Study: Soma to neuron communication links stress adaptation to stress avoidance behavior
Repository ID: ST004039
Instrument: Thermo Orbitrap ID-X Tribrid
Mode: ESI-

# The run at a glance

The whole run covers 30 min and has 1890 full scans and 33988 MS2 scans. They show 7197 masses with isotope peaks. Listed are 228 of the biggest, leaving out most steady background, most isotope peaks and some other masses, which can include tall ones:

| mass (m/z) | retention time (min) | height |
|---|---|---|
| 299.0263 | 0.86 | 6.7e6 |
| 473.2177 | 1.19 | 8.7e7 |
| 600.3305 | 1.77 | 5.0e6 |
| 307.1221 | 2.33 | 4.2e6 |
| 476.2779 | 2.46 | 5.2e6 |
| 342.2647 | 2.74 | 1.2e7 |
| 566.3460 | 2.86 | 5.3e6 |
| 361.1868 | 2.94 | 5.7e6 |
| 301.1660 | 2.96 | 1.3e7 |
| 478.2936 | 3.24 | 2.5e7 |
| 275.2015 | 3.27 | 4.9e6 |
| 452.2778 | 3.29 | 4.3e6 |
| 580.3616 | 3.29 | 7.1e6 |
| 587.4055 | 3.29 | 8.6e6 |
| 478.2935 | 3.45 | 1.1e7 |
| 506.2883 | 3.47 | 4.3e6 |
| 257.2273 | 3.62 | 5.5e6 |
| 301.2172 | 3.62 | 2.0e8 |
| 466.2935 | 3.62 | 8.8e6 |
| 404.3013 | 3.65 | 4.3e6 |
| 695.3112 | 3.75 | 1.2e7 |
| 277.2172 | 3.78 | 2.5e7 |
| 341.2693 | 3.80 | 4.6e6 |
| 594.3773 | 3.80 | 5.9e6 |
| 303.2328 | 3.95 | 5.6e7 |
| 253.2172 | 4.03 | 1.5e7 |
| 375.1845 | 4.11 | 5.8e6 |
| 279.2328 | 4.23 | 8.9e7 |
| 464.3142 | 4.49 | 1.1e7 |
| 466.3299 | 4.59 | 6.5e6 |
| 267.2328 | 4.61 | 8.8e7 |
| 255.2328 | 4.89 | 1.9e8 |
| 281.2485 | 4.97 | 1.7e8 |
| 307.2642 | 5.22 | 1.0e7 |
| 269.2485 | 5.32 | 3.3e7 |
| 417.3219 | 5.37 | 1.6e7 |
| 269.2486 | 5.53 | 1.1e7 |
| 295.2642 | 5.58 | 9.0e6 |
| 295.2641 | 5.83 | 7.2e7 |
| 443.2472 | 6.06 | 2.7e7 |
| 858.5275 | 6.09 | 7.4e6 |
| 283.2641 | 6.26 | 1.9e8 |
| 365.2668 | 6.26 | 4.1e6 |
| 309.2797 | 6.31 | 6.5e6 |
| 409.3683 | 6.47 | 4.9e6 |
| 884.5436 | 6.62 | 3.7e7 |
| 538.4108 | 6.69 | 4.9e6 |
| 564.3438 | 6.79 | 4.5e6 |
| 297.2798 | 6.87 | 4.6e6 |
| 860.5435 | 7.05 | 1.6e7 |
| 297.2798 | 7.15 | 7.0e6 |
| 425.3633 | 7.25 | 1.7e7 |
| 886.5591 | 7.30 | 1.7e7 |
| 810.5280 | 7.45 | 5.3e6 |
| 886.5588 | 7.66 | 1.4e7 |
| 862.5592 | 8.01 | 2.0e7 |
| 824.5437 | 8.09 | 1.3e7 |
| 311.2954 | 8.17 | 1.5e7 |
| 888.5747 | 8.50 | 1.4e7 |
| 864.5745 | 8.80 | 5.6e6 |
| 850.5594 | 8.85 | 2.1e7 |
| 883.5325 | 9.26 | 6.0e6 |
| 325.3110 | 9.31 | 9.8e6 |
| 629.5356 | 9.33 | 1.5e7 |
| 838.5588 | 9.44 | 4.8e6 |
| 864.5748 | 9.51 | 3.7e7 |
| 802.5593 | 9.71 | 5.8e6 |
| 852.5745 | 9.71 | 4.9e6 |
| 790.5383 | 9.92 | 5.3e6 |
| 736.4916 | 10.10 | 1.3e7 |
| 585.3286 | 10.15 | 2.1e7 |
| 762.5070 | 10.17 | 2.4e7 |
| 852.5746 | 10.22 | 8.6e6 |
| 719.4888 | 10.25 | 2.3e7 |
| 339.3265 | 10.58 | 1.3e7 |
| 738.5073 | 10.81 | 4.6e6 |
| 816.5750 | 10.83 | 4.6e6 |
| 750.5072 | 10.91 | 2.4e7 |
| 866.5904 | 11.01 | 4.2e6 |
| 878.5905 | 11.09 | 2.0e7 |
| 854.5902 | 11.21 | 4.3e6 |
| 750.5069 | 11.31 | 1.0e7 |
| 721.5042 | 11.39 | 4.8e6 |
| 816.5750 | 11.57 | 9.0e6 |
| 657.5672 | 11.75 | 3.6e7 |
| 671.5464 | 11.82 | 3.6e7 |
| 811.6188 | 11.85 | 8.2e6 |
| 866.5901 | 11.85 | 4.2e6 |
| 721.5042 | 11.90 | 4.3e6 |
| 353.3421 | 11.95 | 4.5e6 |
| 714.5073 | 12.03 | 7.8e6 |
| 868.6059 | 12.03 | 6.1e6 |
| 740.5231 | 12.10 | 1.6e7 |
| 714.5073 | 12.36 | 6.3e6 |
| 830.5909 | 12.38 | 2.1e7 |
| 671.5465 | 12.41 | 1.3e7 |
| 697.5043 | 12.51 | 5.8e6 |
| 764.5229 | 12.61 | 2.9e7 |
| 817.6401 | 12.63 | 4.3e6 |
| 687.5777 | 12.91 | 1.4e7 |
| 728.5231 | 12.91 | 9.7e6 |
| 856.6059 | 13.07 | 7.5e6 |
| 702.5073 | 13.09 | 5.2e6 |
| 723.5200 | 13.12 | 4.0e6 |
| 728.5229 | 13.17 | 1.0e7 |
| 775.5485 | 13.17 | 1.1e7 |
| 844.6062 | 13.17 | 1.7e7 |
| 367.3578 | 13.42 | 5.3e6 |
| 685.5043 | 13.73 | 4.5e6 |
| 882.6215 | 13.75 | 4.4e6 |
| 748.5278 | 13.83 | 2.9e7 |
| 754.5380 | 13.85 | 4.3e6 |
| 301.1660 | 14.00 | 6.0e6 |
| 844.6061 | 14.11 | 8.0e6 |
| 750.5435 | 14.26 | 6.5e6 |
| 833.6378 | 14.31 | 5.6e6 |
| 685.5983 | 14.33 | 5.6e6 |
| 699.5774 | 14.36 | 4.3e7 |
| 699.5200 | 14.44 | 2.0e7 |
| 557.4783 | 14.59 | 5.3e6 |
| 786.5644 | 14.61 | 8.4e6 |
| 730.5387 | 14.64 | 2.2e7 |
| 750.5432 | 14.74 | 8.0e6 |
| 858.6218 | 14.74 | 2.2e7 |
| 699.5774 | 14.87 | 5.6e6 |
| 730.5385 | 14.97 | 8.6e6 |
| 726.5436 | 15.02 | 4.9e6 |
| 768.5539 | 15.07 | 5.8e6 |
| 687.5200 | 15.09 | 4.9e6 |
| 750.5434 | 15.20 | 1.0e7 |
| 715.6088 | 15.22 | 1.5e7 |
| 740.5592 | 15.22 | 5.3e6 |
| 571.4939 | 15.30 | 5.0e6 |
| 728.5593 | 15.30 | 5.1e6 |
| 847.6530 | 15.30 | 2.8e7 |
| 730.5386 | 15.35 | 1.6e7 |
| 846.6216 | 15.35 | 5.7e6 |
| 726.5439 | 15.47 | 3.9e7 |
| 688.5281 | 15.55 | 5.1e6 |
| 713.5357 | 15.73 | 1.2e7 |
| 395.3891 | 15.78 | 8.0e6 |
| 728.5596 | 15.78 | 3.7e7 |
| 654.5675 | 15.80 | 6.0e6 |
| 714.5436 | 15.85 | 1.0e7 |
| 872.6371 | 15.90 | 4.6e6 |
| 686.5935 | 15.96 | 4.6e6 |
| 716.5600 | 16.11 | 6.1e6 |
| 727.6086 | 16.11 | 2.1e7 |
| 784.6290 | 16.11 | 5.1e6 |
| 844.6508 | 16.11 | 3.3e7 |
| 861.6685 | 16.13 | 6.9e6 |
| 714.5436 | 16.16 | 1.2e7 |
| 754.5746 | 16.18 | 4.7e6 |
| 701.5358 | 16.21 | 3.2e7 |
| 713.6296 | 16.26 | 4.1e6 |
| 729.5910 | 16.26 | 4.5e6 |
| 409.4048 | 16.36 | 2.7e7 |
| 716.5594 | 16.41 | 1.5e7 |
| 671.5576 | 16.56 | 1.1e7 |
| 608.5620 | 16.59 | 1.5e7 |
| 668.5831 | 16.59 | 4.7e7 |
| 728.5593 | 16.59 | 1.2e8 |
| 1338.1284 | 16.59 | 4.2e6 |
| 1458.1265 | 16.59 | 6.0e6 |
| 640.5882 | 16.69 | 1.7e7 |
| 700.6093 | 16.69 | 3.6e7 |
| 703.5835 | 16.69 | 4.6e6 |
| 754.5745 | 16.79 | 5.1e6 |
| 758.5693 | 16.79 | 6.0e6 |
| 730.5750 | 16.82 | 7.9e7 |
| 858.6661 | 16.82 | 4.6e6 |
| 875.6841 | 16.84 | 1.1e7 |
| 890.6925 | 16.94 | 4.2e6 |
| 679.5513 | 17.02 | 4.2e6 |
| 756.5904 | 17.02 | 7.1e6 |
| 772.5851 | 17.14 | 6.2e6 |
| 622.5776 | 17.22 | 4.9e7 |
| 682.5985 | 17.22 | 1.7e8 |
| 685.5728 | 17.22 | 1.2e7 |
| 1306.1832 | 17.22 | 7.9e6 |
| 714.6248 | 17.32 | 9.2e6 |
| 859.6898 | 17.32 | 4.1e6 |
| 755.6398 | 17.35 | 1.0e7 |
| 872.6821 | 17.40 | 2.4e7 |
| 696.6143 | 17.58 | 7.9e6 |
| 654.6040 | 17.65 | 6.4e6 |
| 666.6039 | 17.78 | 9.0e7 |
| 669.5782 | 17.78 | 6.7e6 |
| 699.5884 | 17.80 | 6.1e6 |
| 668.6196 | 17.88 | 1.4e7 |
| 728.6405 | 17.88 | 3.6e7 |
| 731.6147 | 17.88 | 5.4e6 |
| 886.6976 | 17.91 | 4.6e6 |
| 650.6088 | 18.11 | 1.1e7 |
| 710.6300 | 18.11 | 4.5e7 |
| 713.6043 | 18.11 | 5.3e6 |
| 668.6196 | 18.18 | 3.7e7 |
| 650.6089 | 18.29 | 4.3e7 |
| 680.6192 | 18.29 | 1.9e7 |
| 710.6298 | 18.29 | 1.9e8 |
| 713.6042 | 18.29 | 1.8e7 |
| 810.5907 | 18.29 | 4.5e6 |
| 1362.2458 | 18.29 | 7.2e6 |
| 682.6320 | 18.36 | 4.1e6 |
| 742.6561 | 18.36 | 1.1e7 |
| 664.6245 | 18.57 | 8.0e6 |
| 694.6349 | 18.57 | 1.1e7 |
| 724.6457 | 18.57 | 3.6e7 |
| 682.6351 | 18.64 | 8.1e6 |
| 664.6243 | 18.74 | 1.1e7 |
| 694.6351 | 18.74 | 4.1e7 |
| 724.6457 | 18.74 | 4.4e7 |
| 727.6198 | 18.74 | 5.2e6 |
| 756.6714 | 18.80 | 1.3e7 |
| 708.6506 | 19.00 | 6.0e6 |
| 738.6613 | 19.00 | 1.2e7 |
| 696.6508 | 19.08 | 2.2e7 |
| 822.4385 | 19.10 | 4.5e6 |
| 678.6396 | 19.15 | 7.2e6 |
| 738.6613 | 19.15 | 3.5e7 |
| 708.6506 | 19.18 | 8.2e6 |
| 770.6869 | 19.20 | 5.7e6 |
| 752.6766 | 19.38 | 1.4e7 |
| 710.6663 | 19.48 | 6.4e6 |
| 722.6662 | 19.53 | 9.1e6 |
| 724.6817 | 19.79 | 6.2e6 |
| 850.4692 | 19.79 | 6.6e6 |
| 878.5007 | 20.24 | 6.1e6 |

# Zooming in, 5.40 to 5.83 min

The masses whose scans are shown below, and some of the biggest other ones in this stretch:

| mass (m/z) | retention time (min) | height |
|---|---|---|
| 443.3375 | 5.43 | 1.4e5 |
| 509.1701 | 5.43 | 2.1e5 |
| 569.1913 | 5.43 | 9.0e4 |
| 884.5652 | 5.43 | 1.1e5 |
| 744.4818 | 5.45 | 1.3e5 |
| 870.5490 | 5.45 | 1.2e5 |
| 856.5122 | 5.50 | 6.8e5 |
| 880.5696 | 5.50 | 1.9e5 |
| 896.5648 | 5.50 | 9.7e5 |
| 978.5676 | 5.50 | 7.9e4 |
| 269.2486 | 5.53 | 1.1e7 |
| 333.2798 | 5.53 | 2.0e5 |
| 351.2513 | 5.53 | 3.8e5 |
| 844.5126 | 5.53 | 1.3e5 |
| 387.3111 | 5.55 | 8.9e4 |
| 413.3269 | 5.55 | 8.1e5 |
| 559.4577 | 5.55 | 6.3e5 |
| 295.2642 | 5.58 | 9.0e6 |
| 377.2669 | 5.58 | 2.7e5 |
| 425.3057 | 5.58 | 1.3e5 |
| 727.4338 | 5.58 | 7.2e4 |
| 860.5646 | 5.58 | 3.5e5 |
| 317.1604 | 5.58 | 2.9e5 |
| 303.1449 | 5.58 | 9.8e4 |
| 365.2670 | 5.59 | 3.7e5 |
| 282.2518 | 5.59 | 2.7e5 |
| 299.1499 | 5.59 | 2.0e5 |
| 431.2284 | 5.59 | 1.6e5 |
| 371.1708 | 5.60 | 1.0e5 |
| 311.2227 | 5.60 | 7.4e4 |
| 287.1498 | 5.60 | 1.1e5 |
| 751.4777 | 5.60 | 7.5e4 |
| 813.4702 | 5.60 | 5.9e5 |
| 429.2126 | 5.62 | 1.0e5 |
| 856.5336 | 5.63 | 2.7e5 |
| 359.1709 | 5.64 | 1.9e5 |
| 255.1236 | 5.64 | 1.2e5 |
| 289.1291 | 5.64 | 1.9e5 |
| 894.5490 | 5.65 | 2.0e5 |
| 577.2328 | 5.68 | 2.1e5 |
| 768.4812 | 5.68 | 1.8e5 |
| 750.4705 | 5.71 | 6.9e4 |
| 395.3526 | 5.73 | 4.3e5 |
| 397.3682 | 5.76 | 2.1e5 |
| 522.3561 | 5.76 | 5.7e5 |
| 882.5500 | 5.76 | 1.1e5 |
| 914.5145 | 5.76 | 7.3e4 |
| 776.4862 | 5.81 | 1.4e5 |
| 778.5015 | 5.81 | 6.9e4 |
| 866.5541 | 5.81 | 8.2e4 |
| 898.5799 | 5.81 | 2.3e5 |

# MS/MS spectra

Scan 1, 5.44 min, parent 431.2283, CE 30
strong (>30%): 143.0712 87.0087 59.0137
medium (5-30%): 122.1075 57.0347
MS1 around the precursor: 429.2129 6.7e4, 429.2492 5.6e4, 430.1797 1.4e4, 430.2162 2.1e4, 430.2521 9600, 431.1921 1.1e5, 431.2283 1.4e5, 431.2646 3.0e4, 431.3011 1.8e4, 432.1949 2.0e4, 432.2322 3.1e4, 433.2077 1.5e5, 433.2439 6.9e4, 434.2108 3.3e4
Composition C21H35O9-; not identified further. Confidence 0.97.
Peak formulas, by exact mass:
57.0347: C3H5O-
59.0137: C2H3O2-
87.0087: C3H3O3-
143.0712: C7H11O3-

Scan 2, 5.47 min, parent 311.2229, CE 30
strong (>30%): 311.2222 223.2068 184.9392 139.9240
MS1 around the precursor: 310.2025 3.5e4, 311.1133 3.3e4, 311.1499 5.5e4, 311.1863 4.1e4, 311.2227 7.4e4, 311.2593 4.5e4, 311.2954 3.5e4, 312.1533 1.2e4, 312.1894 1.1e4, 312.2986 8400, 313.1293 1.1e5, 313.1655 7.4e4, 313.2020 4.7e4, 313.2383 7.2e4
Tentative composition C18H31O4-. A better scan would help confirm this. The spectrum may be mixed.

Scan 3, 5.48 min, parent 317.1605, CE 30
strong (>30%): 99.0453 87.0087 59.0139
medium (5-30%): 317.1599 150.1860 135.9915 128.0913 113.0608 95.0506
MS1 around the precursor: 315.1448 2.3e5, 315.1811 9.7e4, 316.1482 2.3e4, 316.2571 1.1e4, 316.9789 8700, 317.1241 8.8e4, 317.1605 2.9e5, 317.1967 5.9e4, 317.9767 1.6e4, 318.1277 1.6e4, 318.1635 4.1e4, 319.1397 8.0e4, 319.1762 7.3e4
Composition C15H25O7-; not identified further. Confidence 0.92.
Peak formulas, by exact mass:
59.0139: C2H3O2-
87.0087: C3H3O3-
95.0506: C6H7O-
99.0453: C5H7O2-
113.0608: C6H9O2-
317.1599: C15H25O7- precursor

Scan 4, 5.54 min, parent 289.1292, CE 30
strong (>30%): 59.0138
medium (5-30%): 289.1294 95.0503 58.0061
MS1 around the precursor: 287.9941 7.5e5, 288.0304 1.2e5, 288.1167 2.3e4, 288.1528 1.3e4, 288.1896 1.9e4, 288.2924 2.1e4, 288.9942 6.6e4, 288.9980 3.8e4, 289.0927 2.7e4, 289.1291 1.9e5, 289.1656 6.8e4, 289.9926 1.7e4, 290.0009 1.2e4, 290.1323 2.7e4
Composition C13H21O7-; not identified further. Confidence 0.96.
Peak formulas, by exact mass:
59.0138: C2H3O2-
95.0503: C6H7O- (C7H14O6 lost)
289.1294: C13H21O7- precursor

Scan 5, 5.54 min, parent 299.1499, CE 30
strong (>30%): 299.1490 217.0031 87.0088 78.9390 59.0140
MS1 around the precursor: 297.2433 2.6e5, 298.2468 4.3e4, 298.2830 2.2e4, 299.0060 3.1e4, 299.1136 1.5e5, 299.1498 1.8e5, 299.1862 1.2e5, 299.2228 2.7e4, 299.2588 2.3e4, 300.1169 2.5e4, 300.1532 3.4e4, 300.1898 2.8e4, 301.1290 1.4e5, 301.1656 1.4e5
Composition C15H23O6-; not identified further. Another ion of the same compound would help confirm this. Confidence 0.95.
Peak formulas, by exact mass:
59.0140: C2H3O2-
87.0088: C3H3O3-
299.1490: C15H23O6- precursor

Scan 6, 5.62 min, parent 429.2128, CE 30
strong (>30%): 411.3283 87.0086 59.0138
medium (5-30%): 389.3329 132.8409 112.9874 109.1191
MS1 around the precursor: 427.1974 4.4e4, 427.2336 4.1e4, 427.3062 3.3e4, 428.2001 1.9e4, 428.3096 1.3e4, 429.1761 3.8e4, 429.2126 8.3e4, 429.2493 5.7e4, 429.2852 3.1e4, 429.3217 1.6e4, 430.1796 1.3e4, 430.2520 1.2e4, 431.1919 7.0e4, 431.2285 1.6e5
Tentative composition C21H33O9-. A better scan would help confirm this. Confidence 0.79. The spectrum may be mixed.
Peak formulas, by exact mass:
59.0138: C2H3O2-
87.0086: C3H3O3-
112.9874: C4HO4-

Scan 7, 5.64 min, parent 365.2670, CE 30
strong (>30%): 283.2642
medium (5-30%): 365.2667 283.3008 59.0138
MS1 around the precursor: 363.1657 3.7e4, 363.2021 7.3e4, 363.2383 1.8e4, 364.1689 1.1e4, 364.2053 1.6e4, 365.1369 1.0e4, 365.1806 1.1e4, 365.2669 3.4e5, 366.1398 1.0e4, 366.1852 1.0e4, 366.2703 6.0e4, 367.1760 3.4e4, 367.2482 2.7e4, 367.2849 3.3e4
Tentative composition C20H38NaO4-. Another ion of the same compound would help confirm this. Confidence 0.83.
Peak formulas, by exact mass:
59.0138: C2H3O2-
283.2642: C18H35O2- (C2H3NaO2 lost)
365.2667: C20H38NaO4- precursor

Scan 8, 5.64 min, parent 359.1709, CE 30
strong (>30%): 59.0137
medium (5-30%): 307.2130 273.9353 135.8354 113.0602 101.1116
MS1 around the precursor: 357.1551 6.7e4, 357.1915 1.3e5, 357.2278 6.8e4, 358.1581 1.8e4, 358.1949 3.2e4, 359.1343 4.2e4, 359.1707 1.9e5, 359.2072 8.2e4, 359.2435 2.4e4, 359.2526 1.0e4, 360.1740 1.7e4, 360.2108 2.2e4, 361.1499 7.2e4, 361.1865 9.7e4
Tentative composition C17H27O8-. Confidence 0.65.
Peak formulas, by exact mass:
59.0137: C2H3O2-
113.0602: C6H9O2-

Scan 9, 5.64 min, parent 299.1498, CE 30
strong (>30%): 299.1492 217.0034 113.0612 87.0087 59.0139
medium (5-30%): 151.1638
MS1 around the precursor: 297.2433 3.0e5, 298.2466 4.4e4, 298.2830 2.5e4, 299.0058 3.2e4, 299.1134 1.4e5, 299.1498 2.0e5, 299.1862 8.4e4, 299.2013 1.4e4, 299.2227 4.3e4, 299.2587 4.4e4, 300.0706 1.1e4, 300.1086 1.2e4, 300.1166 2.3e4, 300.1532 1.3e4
Tentative composition C15H23O6-. Another ion of the same compound would help confirm this. Confidence 0.89. The spectrum may be mixed.
Peak formulas, by exact mass:
59.0139: C2H3O2-
87.0087: C3H3O3-
113.0612: C6H9O2- (C9H14O4 lost)
299.1492: C15H23O6- precursor

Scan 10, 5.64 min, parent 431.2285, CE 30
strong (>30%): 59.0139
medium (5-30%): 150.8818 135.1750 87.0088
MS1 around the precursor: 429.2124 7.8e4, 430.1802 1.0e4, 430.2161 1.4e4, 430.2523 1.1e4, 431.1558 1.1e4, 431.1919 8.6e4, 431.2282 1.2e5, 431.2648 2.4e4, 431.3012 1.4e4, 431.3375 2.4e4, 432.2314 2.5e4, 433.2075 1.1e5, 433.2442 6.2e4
Composition C21H35O9-; not identified further. A better scan would help confirm this. Confidence 0.98. The spectrum may be mixed.
Peak formulas, by exact mass:
59.0139: C2H3O2-
87.0088: C3H3O3-

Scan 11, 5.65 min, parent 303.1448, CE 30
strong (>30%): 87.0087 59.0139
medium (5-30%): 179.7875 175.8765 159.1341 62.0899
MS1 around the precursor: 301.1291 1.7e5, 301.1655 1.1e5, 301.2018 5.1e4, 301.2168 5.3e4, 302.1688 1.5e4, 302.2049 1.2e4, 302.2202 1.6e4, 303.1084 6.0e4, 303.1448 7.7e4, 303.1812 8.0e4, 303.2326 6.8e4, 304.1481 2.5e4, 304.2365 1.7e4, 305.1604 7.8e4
Composition C14H23O7-; not identified further. A better scan would help confirm this. Confidence 0.96. The spectrum may be mixed.
Peak formulas, by exact mass:
59.0139: C2H3O2-
87.0087: C3H3O3-

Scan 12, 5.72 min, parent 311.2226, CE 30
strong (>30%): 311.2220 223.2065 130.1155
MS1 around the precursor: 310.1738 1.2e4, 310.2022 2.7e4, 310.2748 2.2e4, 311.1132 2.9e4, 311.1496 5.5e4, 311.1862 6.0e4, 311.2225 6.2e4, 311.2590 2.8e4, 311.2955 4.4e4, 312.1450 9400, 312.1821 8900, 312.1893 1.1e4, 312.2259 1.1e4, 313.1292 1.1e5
Tentative composition C18H31O4-. A better scan would help confirm this. Confidence 0.83. The spectrum may be mixed.
Peak formulas, by exact mass:
223.2065: C15H27O- (C3H4O3 lost)
311.2220: C18H31O4- precursor

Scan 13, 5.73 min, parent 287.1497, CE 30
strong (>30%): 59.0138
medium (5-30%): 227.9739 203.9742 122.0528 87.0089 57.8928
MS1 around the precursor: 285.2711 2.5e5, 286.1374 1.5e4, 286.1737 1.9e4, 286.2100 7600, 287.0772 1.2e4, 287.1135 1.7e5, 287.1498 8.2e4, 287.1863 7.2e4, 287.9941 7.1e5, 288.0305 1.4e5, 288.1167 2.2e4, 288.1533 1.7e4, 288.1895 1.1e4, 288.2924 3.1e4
Tentative composition C14H23O6-. Confidence 0.57. The spectrum may be mixed.
Peak formulas, by exact mass:
59.0138: C2H3O2-
87.0089: C3H3O3-

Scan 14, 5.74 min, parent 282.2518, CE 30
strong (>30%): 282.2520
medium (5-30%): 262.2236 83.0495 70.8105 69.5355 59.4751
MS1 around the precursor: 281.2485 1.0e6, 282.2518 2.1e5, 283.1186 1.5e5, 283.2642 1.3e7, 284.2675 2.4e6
Tentative composition C18H33O2-. The selected precursor is its M+1 isotope peak.

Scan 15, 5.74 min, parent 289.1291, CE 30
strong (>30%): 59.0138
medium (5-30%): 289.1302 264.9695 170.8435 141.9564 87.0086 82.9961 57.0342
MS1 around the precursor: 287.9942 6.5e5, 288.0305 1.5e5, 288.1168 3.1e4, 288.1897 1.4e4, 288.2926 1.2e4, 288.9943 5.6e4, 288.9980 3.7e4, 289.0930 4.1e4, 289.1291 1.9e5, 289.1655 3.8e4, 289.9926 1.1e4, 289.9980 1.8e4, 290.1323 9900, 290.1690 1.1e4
Tentative composition C13H21O7-. Confidence 0.77.
Peak formulas, by exact mass:
57.0342: C3H5O-
59.0138: C2H3O2-
87.0086: C3H3O3-
289.1302: C13H21O7- precursor

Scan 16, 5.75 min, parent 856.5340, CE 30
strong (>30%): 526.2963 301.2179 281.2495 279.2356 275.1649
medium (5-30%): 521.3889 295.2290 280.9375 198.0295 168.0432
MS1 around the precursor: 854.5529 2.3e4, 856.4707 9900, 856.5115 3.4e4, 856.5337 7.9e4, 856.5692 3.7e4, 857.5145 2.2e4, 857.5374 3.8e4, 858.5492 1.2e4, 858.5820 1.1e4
Tentative composition C45H79NO12P-. A better scan would help confirm this. The spectrum may be mixed.

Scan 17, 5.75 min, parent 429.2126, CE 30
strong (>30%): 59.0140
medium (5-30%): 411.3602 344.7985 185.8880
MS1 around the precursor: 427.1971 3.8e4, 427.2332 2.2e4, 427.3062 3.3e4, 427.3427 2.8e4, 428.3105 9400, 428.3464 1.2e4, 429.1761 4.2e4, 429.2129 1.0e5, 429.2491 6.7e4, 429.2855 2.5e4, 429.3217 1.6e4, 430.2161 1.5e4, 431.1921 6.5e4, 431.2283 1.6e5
Tentative composition C21H33O9-. A better scan would help confirm this. Confidence 0.79. The spectrum may be mixed.
Peak formulas, by exact mass:
59.0140: C2H3O2-

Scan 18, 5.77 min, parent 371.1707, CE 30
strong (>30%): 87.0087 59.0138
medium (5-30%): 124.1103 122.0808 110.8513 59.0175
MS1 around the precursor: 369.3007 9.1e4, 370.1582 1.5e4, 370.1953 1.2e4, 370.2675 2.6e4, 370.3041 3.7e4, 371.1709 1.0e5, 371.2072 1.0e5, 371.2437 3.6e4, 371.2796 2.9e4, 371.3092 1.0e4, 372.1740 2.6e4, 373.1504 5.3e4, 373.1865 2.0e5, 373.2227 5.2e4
Tentative composition C18H27O8-. Confidence 0.62. The spectrum may be mixed.
Peak formulas, by exact mass:
59.0138: C2H3O2-
87.0087: C3H3O3-

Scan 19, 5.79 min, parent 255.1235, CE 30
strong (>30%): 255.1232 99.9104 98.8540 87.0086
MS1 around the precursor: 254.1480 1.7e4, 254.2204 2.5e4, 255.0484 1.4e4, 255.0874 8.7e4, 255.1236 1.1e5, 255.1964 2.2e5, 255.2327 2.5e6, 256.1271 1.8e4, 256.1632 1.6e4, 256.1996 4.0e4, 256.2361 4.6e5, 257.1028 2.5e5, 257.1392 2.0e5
Tentative composition C13H19O5-. The spectrum may be mixed.

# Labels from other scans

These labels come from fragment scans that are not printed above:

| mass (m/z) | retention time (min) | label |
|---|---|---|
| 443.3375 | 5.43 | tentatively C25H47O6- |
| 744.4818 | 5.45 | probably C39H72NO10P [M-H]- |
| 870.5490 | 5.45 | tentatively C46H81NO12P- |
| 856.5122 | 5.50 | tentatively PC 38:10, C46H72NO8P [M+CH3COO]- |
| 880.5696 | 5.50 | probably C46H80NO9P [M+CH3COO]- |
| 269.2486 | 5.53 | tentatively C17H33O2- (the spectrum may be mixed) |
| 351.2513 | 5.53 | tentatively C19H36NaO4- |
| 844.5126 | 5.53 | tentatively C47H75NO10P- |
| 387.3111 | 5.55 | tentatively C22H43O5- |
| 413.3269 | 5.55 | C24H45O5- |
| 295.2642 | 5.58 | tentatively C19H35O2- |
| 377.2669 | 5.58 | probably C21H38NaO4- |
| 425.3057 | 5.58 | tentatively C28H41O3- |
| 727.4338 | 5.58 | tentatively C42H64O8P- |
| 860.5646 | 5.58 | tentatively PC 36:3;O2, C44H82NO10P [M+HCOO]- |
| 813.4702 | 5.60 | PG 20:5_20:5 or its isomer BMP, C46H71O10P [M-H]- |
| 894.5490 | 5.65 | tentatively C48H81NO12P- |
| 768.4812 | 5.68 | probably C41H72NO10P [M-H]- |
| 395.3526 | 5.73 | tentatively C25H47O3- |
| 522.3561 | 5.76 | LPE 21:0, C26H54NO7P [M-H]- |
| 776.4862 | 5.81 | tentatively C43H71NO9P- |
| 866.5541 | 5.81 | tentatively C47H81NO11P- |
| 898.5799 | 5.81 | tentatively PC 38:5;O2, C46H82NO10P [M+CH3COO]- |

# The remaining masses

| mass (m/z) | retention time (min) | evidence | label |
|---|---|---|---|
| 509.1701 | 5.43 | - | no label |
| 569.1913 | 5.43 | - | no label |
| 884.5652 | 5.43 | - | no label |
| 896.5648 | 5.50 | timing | probably [M-H+CH3COONa]- of the molecule that gives 860.5646 (tentatively PC 36:3;O2) |
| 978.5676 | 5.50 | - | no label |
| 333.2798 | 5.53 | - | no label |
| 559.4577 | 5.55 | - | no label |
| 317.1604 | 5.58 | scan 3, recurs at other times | C15H25O7- (perhaps background, or a peak's tail) |
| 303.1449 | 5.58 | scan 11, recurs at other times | probably C14H23O7- (the spectrum may be mixed) (perhaps background, or a peak's tail) |
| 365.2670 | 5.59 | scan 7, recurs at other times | tentatively C20H38NaO4- (perhaps background, or a peak's tail) |
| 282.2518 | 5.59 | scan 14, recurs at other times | perhaps an isotope peak of C18H33O2- (perhaps background, or a peak's tail) |
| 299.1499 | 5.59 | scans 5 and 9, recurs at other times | probably C15H23O6- (perhaps background, or a peak's tail) |
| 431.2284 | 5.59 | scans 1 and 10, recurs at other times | C21H35O9- (perhaps background, or a peak's tail) |
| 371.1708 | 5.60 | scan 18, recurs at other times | tentatively C18H27O8- (the spectrum may be mixed) (perhaps background, or a peak's tail) |
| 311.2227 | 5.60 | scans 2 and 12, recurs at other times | tentatively C18H31O4- (the spectrum may be mixed) (perhaps background, or a peak's tail) |
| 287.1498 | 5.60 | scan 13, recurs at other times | tentatively C14H23O6- (the spectrum may be mixed) (perhaps background, or a peak's tail) |
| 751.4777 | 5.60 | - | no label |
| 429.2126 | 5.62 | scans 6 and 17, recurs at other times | tentatively C21H33O9- (the spectrum may be mixed) (perhaps background, or a peak's tail) |
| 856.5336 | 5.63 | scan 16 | tentatively C45H79NO12P- (the spectrum may be mixed) |
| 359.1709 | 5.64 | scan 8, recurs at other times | tentatively C17H27O8- (perhaps background, or a peak's tail) |
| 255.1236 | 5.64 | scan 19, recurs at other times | tentatively C13H19O5- (the spectrum may be mixed) (perhaps background, or a peak's tail) |
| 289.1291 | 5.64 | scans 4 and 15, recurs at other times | C13H21O7- (perhaps background, or a peak's tail) |
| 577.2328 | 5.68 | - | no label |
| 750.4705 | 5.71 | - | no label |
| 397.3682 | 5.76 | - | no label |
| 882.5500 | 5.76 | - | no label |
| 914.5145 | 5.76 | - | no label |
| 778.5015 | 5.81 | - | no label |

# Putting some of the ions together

- At 5.58 min, 2 masses probably come from one molecule, tentatively PC 36:3;O2 (C44H82NO10P): 860.5646 [M+HCOO]- and 896.5648 [M-H+CH3COONa]-.